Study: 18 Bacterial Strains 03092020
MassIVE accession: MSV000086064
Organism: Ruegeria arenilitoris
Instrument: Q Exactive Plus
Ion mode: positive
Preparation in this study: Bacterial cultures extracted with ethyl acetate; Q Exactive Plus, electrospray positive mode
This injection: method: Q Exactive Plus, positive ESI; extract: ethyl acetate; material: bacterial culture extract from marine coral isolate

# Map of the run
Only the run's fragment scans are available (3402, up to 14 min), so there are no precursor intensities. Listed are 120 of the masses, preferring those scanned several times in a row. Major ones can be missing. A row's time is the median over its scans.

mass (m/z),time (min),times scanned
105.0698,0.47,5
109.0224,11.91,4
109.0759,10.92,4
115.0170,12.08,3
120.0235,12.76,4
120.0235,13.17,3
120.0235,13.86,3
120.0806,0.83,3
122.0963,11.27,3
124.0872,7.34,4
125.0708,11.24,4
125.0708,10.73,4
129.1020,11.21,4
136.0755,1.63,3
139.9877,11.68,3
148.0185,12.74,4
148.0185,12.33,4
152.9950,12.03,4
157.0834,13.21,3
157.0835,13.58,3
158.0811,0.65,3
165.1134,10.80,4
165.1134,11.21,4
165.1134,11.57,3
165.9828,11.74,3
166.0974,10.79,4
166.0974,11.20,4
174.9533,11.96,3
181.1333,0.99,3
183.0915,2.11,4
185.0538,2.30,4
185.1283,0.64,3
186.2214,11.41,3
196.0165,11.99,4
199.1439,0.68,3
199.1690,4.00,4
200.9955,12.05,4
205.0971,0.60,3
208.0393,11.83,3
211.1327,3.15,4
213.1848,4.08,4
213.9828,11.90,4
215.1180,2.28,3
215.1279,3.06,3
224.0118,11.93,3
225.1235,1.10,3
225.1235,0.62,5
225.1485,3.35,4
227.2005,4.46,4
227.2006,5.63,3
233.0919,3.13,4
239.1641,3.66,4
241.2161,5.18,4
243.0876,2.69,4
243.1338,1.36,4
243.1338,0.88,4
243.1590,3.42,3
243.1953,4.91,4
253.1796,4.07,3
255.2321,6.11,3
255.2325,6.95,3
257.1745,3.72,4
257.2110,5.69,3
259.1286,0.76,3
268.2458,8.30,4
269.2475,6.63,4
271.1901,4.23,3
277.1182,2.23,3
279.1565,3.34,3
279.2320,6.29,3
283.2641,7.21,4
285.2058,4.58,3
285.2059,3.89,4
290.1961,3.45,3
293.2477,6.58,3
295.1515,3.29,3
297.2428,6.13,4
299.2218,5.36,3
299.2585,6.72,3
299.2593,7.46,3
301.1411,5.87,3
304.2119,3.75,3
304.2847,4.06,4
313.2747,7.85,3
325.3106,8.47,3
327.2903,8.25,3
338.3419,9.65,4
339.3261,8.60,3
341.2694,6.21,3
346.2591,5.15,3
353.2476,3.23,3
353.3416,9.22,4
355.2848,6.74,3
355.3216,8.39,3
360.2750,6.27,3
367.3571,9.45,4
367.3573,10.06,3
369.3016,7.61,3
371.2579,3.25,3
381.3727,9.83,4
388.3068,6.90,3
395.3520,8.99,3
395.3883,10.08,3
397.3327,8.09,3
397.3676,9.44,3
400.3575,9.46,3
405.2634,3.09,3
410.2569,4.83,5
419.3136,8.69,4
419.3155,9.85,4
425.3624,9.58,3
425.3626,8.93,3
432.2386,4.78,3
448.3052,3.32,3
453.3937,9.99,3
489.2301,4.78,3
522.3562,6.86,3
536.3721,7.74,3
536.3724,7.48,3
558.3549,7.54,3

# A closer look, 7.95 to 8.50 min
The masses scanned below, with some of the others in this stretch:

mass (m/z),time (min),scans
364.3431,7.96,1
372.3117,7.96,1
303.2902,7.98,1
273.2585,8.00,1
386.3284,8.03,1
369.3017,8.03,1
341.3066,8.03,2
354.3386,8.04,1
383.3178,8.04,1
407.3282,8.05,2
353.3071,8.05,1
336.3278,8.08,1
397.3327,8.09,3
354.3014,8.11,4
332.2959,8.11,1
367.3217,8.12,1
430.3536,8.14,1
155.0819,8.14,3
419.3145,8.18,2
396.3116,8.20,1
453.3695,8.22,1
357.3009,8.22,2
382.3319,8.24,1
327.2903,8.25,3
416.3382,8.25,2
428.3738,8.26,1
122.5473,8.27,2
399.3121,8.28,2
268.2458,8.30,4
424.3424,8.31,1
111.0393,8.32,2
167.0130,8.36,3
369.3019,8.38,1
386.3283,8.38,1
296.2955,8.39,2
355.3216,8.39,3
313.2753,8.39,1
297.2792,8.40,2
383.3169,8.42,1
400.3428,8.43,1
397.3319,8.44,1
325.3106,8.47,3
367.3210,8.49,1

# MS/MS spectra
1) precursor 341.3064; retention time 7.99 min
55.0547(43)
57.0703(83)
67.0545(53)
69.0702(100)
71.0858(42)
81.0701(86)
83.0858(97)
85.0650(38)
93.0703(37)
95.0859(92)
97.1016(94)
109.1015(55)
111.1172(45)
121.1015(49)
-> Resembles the [M+H]+ spectrum of FA 22:1 (m/z 339.3258); the precursor differs by +O -CH2. Ion C21H41O3+, neutral C21H40O3.
Peak assignments:
- 121.1015 C9H13+
- 111.1172 C8H15+
- 109.1015 C8H13+
- 97.1016 C7H13+
- 95.0859 C7H11+
- 93.0703 C7H9+
- 85.0650 C5H9O+
- 83.0858 C6H11+
- 81.0701 C6H9+
- 71.0858 C5H11+
- 69.0702 C5H9+
- 67.0545 C5H7+
- 57.0703 C4H9+
- 55.0547 C4H7+

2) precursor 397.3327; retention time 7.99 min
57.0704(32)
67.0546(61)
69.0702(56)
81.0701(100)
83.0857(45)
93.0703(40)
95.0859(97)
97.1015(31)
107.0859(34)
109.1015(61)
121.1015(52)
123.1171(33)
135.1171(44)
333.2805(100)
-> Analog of FA 22:1; mass difference +58.0055, +C2H2O2. Formula C24H44O4, [M+H]+. The formula is firmer than the structure.
Peak assignments:
- 135.1171 C10H15+
- 123.1171 C9H15+
- 121.1015 C9H13+
- 109.1015 C8H13+
- 107.0859 C8H11+
- 97.1015 C7H13+
- 95.0859 C7H11+
- 93.0703 C7H9+
- 83.0857 C6H11+
- 81.0701 C6H9+
- 69.0702 C5H9+
- 67.0546 C5H7+
- 57.0704 C4H9+

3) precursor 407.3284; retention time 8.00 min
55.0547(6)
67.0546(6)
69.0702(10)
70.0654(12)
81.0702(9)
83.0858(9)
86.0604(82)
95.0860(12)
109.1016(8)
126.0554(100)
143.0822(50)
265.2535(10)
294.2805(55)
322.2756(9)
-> Small ions: 126.0554 C6H8NO2+, 109.1016 C8H13+, 95.0860 C7H11+, 86.0604 C4H8NO+, 83.0858 C6H11+, 81.0702 C6H9+, 70.0654 C4H8N+, 69.0702 C5H9+, 67.0546 C5H7+, 55.0547 C4H7+. Formula candidates: C24H43N2O3+ 0.27. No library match.

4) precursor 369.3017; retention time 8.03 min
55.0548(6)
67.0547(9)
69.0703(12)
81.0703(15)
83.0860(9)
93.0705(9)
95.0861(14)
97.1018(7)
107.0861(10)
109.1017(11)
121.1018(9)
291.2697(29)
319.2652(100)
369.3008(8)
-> The ion is C22H41O4+.

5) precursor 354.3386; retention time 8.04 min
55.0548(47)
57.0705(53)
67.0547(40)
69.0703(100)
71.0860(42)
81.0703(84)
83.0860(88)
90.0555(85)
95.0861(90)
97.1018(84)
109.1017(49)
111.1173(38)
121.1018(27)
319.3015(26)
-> C22H44NO2+; most likely C22H43NO2 as [M+H]+. No structure assigned.
Peak assignments:
- 121.1018 C9H13+
- 111.1173 C8H15+
- 109.1017 C8H13+
- 97.1018 C7H13+
- 95.0861 C7H11+
- 90.0555 C3H8NO2+
- 83.0860 C6H11+
- 81.0703 C6H9+
- 71.0860 C5H11+
- 69.0703 C5H9+
- 67.0547 C5H7+
- 57.0705 C4H9+
- 55.0548 C4H7+

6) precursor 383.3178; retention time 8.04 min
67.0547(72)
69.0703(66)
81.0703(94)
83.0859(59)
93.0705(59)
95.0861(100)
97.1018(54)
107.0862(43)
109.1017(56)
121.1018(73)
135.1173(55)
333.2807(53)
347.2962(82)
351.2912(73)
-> The ion is C23H43O4+.
Peak assignments:
- 351.2912 C22H39O3+
- 347.2962 C23H39O2+
- 135.1173 C10H15+
- 121.1018 C9H13+
- 109.1017 C8H13+
- 107.0862 C8H11+
- 97.1018 C7H13+
- 95.0861 C7H11+
- 93.0705 C7H9+
- 83.0859 C6H11+
- 81.0703 C6H9+
- 69.0703 C5H9+
- 67.0547 C5H7+
Possible structures for C23H42O4 [M+H]+ (probability):
- [(E,2S)-2-hydroxy-4-oxohenicos-12-enyl] acetate, CCCCCCCCC=CCCCCCCCC(=O)CC(O)COC(C)=O, p=0.10
- something else, p=0.90

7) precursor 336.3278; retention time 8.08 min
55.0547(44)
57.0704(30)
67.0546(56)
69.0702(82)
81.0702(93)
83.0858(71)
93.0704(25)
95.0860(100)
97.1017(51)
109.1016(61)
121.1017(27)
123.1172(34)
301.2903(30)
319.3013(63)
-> Appears at about the same time as scan 5, and together they fit one molecule, C22H43NO2, as [M+H]+ there and [M+H-H2O]+ here. Without that clue: Tentatively the lipid FA 22:2 amide (C22H41NO, [M+H]+).
Peak assignments:
- 319.3013 C22H39O+
- 301.2903 C22H37+
- 123.1172 C9H15+
- 121.1017 C9H13+
- 109.1016 C8H13+
- 97.1017 C7H13+
- 95.0860 C7H11+
- 93.0704 C7H9+
- 83.0858 C6H11+
- 81.0702 C6H9+
- 69.0702 C5H9+
- 67.0546 C5H7+
- 57.0704 C4H9+
- 55.0547 C4H7+

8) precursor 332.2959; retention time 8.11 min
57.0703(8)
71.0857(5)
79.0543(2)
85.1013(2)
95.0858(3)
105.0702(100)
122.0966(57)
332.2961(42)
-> C22H38NO+; most likely C22H37NO as [M+H]+. No structure assigned. Likely class: Fatty Acyls.
Peak assignments:
- 332.2961 C22H38NO+ (precursor)
- 122.0966 C8H12N+
- 105.0702 C8H9+
- 71.0857 C5H11+
- 57.0703 C4H9+

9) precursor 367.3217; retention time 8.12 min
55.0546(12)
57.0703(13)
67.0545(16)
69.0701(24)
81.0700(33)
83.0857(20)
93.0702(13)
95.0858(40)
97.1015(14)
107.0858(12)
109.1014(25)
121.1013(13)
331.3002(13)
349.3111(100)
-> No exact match. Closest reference: FA 22:1 ([M+H]+ 339.3258), shifted by +27.9949 (+CO). Likely C23H42O3, observed as [M+H]+. Treat the relationship as a lead only.
Peak assignments:
- 349.3111 C23H41O2+
- 331.3002 C23H39O+
- 121.1013 C9H13+
- 109.1014 C8H13+
- 107.0858 C8H11+
- 97.1015 C7H13+
- 95.0858 C7H11+
- 93.0702 C7H9+
- 83.0857 C6H11+
- 81.0700 C6H9+
- 69.0701 C5H9+
- 67.0545 C5H7+
- 57.0703 C4H9+
- 55.0546 C4H7+

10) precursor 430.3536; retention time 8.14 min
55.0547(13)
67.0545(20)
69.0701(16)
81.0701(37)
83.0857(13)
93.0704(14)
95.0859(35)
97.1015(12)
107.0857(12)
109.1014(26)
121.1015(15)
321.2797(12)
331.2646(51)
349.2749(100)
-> The ion is C24H48NO5+.
Peak assignments:
- 349.2749 C22H37O3+
- 331.2646 C22H35O2+
- 321.2797 C21H37O2+
- 121.1015 C9H13+
- 109.1014 C8H13+
- 107.0857 C8H11+
- 97.1015 C7H13+
- 95.0859 C7H11+
- 93.0704 C7H9+
- 83.0857 C6H11+
- 81.0701 C6H9+
- 69.0701 C5H9+
- 67.0545 C5H7+
- 55.0547 C4H7+

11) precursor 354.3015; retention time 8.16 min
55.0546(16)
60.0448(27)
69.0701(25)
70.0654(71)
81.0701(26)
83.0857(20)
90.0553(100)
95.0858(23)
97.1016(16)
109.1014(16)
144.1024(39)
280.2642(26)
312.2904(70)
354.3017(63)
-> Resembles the [M+H]+ spectrum of FA 19:1 amide of alanine (m/z 368.3159); the precursor differs by -CH2. So [M+H]+ of C21H39NO3. The scaffold is a hypothesis.
Peak assignments:
- 354.3017 C21H40NO3+ (precursor)
- 312.2904 C19H38NO2+
- 280.2642 C18H34NO+
- 144.1024 C7H14NO2+
- 109.1014 C8H13+
- 97.1016 C7H13+
- 95.0858 C7H11+
- 90.0553 C3H8NO2+
- 83.0857 C6H11+
- 81.0701 C6H9+
- 70.0654 C4H8N+
- 69.0701 C5H9+
- 55.0546 C4H7+

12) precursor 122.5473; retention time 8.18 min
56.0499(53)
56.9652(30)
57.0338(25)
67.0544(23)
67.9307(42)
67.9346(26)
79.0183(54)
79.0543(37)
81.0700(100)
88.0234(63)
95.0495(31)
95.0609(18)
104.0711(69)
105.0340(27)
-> Formula: undetermined. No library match.

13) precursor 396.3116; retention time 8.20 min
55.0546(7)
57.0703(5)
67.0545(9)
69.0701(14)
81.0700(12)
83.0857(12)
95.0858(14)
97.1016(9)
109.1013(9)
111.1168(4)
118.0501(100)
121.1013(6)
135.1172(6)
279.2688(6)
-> The ion is C23H42NO4+.
Peak assignments:
- 279.2688 C19H35O+
- 135.1172 C10H15+
- 121.1013 C9H13+
- 118.0501 C4H8NO3+
- 109.1013 C8H13+
- 97.1016 C7H13+
- 95.0858 C7H11+
- 83.0857 C6H11+
- 81.0700 C6H9+
- 69.0701 C5H9+
- 67.0545 C5H7+
- 57.0703 C4H9+
- 55.0546 C4H7+

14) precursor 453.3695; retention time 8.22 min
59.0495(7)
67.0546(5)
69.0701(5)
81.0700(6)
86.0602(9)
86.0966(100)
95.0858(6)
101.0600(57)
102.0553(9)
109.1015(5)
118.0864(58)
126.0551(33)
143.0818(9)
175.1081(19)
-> Ion formula probably C26H49N2O4+. Likely class: Carboxylic acids and derivatives.
Peak assignments:
- 175.1081 C7H15N2O3+
- 143.0818 C6H11N2O2+
- 126.0551 C6H8NO2+
- 118.0864 C5H12NO2+
- 109.1015 C8H13+
- 102.0553 C4H8NO2+
- 101.0600 C5H9O2+
- 95.0858 C7H11+
- 86.0966 C5H12N+
- 86.0602 C4H8NO+
- 81.0700 C6H9+
- 69.0701 C5H9+
- 67.0546 C5H7+
- 59.0495 C3H7O+

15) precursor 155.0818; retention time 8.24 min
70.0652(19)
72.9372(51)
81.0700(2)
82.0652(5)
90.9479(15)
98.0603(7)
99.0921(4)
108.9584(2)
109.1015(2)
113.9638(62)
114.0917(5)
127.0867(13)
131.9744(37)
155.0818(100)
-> The ion is C7H11N2O2+. Some main peaks are unassigned, so the spectrum may be mixed.

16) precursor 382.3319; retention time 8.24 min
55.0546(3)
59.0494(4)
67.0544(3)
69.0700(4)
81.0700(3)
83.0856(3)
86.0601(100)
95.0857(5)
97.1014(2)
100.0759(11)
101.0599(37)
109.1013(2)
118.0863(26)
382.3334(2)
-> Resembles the [M+H]+ spectrum of a known compound (CCCCCCCCCCCCCCCC(=O)NCCCCC(=O)O, m/z 356.3159); the precursor differs by +C2H2. That gives C23H43NO3 ([M+H]+). Likely change: C2H2 more (two carbons and a double bond).
Peak assignments:
- 382.3334 C23H44NO3+ (precursor)
- 118.0863 C5H12NO2+
- 109.1013 C8H13+
- 101.0599 C5H9O2+
- 100.0759 C5H10NO+
- 97.1014 C7H13+
- 95.0857 C7H11+
- 86.0601 C4H8NO+
- 83.0856 C6H11+
- 81.0700 C6H9+
- 69.0700 C5H9+
- 67.0544 C5H7+
- 59.0494 C3H7O+
- 55.0546 C4H7+

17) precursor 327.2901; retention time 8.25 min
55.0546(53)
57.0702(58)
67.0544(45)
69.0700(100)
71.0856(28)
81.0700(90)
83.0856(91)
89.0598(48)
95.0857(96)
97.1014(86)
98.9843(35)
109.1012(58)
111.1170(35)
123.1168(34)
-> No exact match. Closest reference: MG 18:1 ([M+H-H2O]+ 339.2894), shifted by -12.0000 (-C). Ion formula C20H39O3+. The scaffold is a hypothesis.
Peak assignments:
- 123.1168 C9H15+
- 111.1170 C8H15+
- 109.1012 C8H13+
- 97.1014 C7H13+
- 95.0857 C7H11+
- 83.0856 C6H11+
- 81.0700 C6H9+
- 71.0856 C5H11+
- 69.0700 C5H9+
- 67.0544 C5H7+
- 57.0702 C4H9+
- 55.0546 C4H7+

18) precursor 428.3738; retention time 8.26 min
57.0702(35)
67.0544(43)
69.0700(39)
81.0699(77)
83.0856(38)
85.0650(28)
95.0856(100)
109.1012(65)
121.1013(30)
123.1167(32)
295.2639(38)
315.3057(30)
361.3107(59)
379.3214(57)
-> The ion is C25H50NO4+.
Peak assignments:
- 379.3214 C24H43O3+
- 361.3107 C24H41O2+
- 315.3057 C23H39+
- 295.2639 C19H35O2+
- 123.1167 C9H15+
- 121.1013 C9H13+
- 109.1012 C8H13+
- 95.0856 C7H11+
- 85.0650 C5H9O+
- 83.0856 C6H11+
- 81.0699 C6H9+
- 69.0700 C5H9+
- 67.0544 C5H7+
- 57.0702 C4H9+

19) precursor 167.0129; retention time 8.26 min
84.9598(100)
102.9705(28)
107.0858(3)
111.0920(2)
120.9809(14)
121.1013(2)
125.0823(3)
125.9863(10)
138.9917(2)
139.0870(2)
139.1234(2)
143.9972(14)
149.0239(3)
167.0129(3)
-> Likely inorganic or metal-containing ion.

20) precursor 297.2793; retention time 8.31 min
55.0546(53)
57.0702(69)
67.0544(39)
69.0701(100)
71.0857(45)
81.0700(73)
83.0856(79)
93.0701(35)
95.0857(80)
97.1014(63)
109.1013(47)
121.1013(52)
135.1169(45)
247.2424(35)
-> Tentatively the lipid FA 18:1 methyl ester (C19H36O2, [M+H]+).
Peak assignments:
- 247.2424 C18H31+
- 135.1169 C10H15+
- 121.1013 C9H13+
- 109.1013 C8H13+
- 97.1014 C7H13+
- 95.0857 C7H11+
- 93.0701 C7H9+
- 83.0856 C6H11+
- 81.0700 C6H9+
- 71.0857 C5H11+
- 69.0701 C5H9+
- 67.0544 C5H7+
- 57.0702 C4H9+
- 55.0546 C4H7+

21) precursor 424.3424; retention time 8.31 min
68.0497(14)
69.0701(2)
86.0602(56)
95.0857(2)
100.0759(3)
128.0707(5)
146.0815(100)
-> The ion is C25H46NO4+. Likely class: Carboxylic acids and derivatives.
Peak assignments:
- 146.0815 C6H12NO3+
- 128.0707 C6H10NO2+
- 86.0602 C4H8NO+
- 68.0497 C4H6N+

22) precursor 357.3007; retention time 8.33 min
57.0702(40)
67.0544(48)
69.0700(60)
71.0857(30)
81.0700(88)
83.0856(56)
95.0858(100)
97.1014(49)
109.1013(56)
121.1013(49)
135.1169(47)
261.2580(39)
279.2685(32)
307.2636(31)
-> Lipid MG 18:1 (C21H40O4, [M+H]+); chains and positions are not fixed.
Peak assignments:
- 307.2636 C20H35O2+
- 279.2685 C19H35O+
- 261.2580 C19H33+
- 135.1169 C10H15+
- 121.1013 C9H13+
- 109.1013 C8H13+
- 97.1014 C7H13+
- 95.0858 C7H11+
- 83.0856 C6H11+
- 81.0700 C6H9+
- 71.0857 C5H11+
- 69.0700 C5H9+
- 67.0544 C5H7+
- 57.0702 C4H9+

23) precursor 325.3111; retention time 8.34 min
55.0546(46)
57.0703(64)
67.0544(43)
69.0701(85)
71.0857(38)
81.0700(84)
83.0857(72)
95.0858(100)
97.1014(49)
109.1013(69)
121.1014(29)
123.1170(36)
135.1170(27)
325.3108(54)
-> Likely the lipid FA 21:1 (C21H40O2, [M+H]+).
Peak assignments:
- 325.3108 C21H41O2+ (precursor)
- 135.1170 C10H15+
- 123.1170 C9H15+
- 121.1014 C9H13+
- 109.1013 C8H13+
- 97.1014 C7H13+
- 95.0858 C7H11+
- 83.0857 C6H11+
- 81.0700 C6H9+
- 71.0857 C5H11+
- 69.0701 C5H9+
- 67.0544 C5H7+
- 57.0703 C4H9+
- 55.0546 C4H7+

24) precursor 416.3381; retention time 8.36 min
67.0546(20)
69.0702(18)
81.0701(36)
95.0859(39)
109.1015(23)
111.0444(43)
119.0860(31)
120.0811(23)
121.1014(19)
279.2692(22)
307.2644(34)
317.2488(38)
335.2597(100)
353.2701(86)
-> The ion is C23H46NO5+.
Peak assignments:
- 353.2701 C21H37O4+
- 335.2597 C21H35O3+
- 317.2488 C21H33O2+
- 307.2644 C20H35O2+
- 279.2692 C19H35O+
- 121.1014 C9H13+
- 119.0860 C9H11+
- 111.0444 C6H7O2+
- 109.1015 C8H13+
- 95.0859 C7H11+
- 81.0701 C6H9+
- 69.0702 C5H9+
- 67.0546 C5H7+

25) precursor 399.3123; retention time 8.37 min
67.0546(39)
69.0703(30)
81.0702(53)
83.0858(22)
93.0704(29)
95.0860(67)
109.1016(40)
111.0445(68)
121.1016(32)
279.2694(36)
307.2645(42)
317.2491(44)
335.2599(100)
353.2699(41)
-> C23H43O5+; most likely C23H42O5 as [M+H]+. No structure assigned.
Peak assignments:
- 353.2699 C21H37O4+
- 335.2599 C21H35O3+
- 317.2491 C21H33O2+
- 307.2645 C20H35O2+
- 279.2694 C19H35O+
- 121.1016 C9H13+
- 111.0445 C6H7O2+
- 109.1016 C8H13+
- 95.0860 C7H11+
- 93.0704 C7H9+
- 83.0858 C6H11+
- 81.0702 C6H9+
- 69.0703 C5H9+
- 67.0546 C5H7+
Possible structures for C23H42O5 [M+H]+ (probability):
- CCCCCCCCCCCCCCCC1(OC)C=CC(CC(=O)OC)OO1, p=0.43
- something else, p=0.57

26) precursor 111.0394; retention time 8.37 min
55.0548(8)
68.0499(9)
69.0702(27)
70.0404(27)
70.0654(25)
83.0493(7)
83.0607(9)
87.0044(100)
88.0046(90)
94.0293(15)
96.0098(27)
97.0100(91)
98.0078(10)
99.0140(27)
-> Formula: undetermined. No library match.

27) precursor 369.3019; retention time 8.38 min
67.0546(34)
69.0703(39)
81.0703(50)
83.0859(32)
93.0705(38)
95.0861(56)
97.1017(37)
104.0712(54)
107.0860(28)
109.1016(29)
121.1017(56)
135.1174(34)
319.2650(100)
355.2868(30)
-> C22H41O4+; most likely C22H40O4 as [M+H]+. No structure assigned. Likely class: Fatty Acyls.
Peak assignments:
- 135.1174 C10H15+
- 121.1017 C9H13+
- 109.1016 C8H13+
- 107.0860 C8H11+
- 97.1017 C7H13+
- 95.0861 C7H11+
- 93.0705 C7H9+
- 83.0859 C6H11+
- 81.0703 C6H9+
- 69.0703 C5H9+
- 67.0546 C5H7+

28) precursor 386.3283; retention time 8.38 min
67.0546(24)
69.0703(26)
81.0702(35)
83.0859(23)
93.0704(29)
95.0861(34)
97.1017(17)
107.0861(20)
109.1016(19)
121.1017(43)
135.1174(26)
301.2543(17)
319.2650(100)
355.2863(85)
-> Appears at about the same time as scan 27, and the two masses fit one molecule, C22H40O4, as [M+H]+ there and [M+NH4]+ here. So this ion is probably C22H44NO4+.
Peak assignments:
- 301.2543 C21H33O+
- 135.1174 C10H15+
- 121.1017 C9H13+
- 109.1016 C8H13+
- 107.0861 C8H11+
- 97.1017 C7H13+
- 95.0861 C7H11+
- 93.0704 C7H9+
- 83.0859 C6H11+
- 81.0702 C6H9+
- 69.0703 C5H9+
- 67.0546 C5H7+

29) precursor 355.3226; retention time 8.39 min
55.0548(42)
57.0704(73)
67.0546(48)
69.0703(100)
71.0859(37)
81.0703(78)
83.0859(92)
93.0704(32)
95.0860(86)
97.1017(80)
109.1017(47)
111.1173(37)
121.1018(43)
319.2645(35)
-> C22H43O3+; most likely C22H42O3 as [M+H]+. No structure assigned.
Peak assignments:
- 121.1018 C9H13+
- 111.1173 C8H15+
- 109.1017 C8H13+
- 97.1017 C7H13+
- 95.0860 C7H11+
- 93.0704 C7H9+
- 83.0859 C6H11+
- 81.0703 C6H9+
- 71.0859 C5H11+
- 69.0703 C5H9+
- 67.0546 C5H7+
- 57.0704 C4H9+
- 55.0548 C4H7+

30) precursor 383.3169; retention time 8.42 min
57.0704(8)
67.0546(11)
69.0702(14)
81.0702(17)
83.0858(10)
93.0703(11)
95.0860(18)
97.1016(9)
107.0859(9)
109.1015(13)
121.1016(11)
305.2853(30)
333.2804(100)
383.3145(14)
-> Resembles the [M+H-H2O]+ spectrum of FA 18:1;O methyl ester (m/z 295.2632); the precursor differs by +C4H8O2. Ion formula C23H43O4+. The formula is firmer than the structure.
Peak assignments:
- 383.3145 C23H43O4+ (precursor)
- 333.2804 C22H37O2+
- 121.1016 C9H13+
- 109.1015 C8H13+
- 107.0859 C8H11+
- 97.1016 C7H13+
- 95.0860 C7H11+
- 93.0703 C7H9+
- 83.0858 C6H11+
- 81.0702 C6H9+
- 69.0702 C5H9+
- 67.0546 C5H7+
- 57.0704 C4H9+

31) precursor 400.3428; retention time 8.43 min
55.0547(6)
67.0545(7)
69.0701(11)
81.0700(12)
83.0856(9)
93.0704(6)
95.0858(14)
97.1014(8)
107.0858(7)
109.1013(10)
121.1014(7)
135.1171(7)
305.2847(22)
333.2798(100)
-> The ion is C23H46NO4+.
Peak assignments:
- 333.2798 C22H37O2+
- 305.2847 C21H37O+
- 135.1171 C10H15+
- 121.1014 C9H13+
- 109.1013 C8H13+
- 107.0858 C8H11+
- 97.1014 C7H13+
- 95.0858 C7H11+
- 93.0704 C7H9+
- 83.0856 C6H11+
- 81.0700 C6H9+
- 69.0701 C5H9+
- 67.0545 C5H7+
- 55.0547 C4H7+

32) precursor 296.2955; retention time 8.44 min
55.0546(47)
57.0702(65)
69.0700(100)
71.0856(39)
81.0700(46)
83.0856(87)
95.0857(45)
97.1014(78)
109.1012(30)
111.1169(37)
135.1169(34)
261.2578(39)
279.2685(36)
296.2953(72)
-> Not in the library, but it fragments like FA 22:1 amide offset by -42.0470 = -C3H6. Ion C19H38NO+, neutral C19H37NO. Suggests C3H6 fewer (shorter chain).
Peak assignments:
- 296.2953 C19H38NO+ (precursor)
- 279.2685 C19H35O+
- 261.2578 C19H33+
- 135.1169 C10H15+
- 111.1169 C8H15+
- 109.1012 C8H13+
- 97.1014 C7H13+
- 95.0857 C7H11+
- 83.0856 C6H11+
- 81.0700 C6H9+
- 71.0856 C5H11+
- 69.0700 C5H9+
- 57.0702 C4H9+
- 55.0546 C4H7+

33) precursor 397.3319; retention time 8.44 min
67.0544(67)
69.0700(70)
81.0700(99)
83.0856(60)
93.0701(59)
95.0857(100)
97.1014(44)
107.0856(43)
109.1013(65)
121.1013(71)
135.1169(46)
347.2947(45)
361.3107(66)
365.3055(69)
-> Formula C24H44O4 ([M+H]+), rings plus double bonds: 3. No structure assigned.
Peak assignments:
- 365.3055 C23H41O3+
- 361.3107 C24H41O2+
- 347.2947 C23H39O2+
- 135.1169 C10H15+
- 121.1013 C9H13+
- 109.1013 C8H13+
- 107.0856 C8H11+
- 97.1014 C7H13+
- 95.0857 C7H11+
- 93.0701 C7H9+
- 83.0856 C6H11+
- 81.0700 C6H9+
- 69.0700 C5H9+
- 67.0544 C5H7+

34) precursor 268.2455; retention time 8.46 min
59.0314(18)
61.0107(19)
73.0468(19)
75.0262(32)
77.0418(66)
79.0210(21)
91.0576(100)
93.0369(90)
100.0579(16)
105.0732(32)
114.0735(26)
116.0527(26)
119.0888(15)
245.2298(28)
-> Formula: undetermined. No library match.

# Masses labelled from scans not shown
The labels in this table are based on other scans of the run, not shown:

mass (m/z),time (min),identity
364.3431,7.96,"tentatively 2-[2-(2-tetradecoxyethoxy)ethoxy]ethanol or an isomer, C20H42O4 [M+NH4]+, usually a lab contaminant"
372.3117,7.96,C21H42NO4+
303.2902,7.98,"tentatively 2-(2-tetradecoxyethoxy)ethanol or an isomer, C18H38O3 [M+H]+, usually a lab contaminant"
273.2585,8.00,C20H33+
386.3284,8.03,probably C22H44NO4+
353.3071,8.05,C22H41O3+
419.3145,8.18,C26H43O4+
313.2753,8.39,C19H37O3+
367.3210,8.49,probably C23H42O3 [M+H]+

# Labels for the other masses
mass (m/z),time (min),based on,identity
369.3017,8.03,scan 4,probably C22H41O4+
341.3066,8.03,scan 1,probably C21H40O3 [M+H]+
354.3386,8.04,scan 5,probably C22H43NO2 [M+H]+
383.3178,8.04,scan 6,C23H43O4+
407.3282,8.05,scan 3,not assigned
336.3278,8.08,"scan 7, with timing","tentatively FA 22:2 amide, C22H41NO [M+H]+, usually a lab contaminant, though it may just be [M+H-H2O]+ of the molecule that gives 354.3386 (C22H43NO2)"
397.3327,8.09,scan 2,probably C24H44O4 [M+H]+
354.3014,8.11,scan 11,probably C21H39NO3 [M+H]+
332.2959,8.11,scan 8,probably C22H37NO [M+H]+
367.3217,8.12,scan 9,probably C23H42O3 [M+H]+
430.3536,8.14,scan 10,C24H48NO5+
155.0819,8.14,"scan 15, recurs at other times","probably C7H11N2O2+ (the spectrum may be mixed) (perhaps background, or a peak's tail)"
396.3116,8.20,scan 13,C23H42NO4+
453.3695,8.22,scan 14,tentatively C26H49N2O4+
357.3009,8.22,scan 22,"MG 18:1, C21H40O4 [M+H]+"
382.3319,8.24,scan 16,probably C23H43NO3 [M+H]+
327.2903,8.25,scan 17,C20H39O3+
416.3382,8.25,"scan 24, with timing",probably [M+NH4]+ of the molecule that gives 399.3121 (C23H42O5)
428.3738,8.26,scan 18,C25H50NO4+
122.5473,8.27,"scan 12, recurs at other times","not assigned (perhaps background, or a peak's tail)"
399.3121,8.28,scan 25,probably C23H42O5 [M+H]+
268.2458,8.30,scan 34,not assigned
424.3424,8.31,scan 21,C25H46NO4+
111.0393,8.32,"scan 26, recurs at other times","not assigned (perhaps background, or a peak's tail)"
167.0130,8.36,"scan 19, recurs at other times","probably an inorganic or metal-containing ion (perhaps background, or a peak's tail)"
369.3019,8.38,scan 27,probably C22H40O4 [M+H]+
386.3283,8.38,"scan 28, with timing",probably [M+NH4]+ of the molecule that gives 369.3019 (C22H40O4)
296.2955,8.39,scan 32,C19H38NO+
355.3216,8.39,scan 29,probably C22H42O3 [M+H]+
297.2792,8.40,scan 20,"tentatively FA 18:1 methyl ester, C19H36O2 [M+H]+"
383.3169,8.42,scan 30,C23H43O4+
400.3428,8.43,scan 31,C23H46NO4+
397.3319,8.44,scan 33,probably C24H44O4 [M+H]+
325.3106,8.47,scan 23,"likely FA 21:1, C21H40O2 [M+H]+"

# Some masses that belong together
- At 8.28 min, 2 masses probably come from one molecule, C23H42O5: 399.3121 [M+H]+ and 416.3382 [M+NH4]+.
- At 8.38 min, 2 masses probably come from one molecule, C22H40O4: 369.3019 [M+H]+ and 386.3283 [M+NH4]+.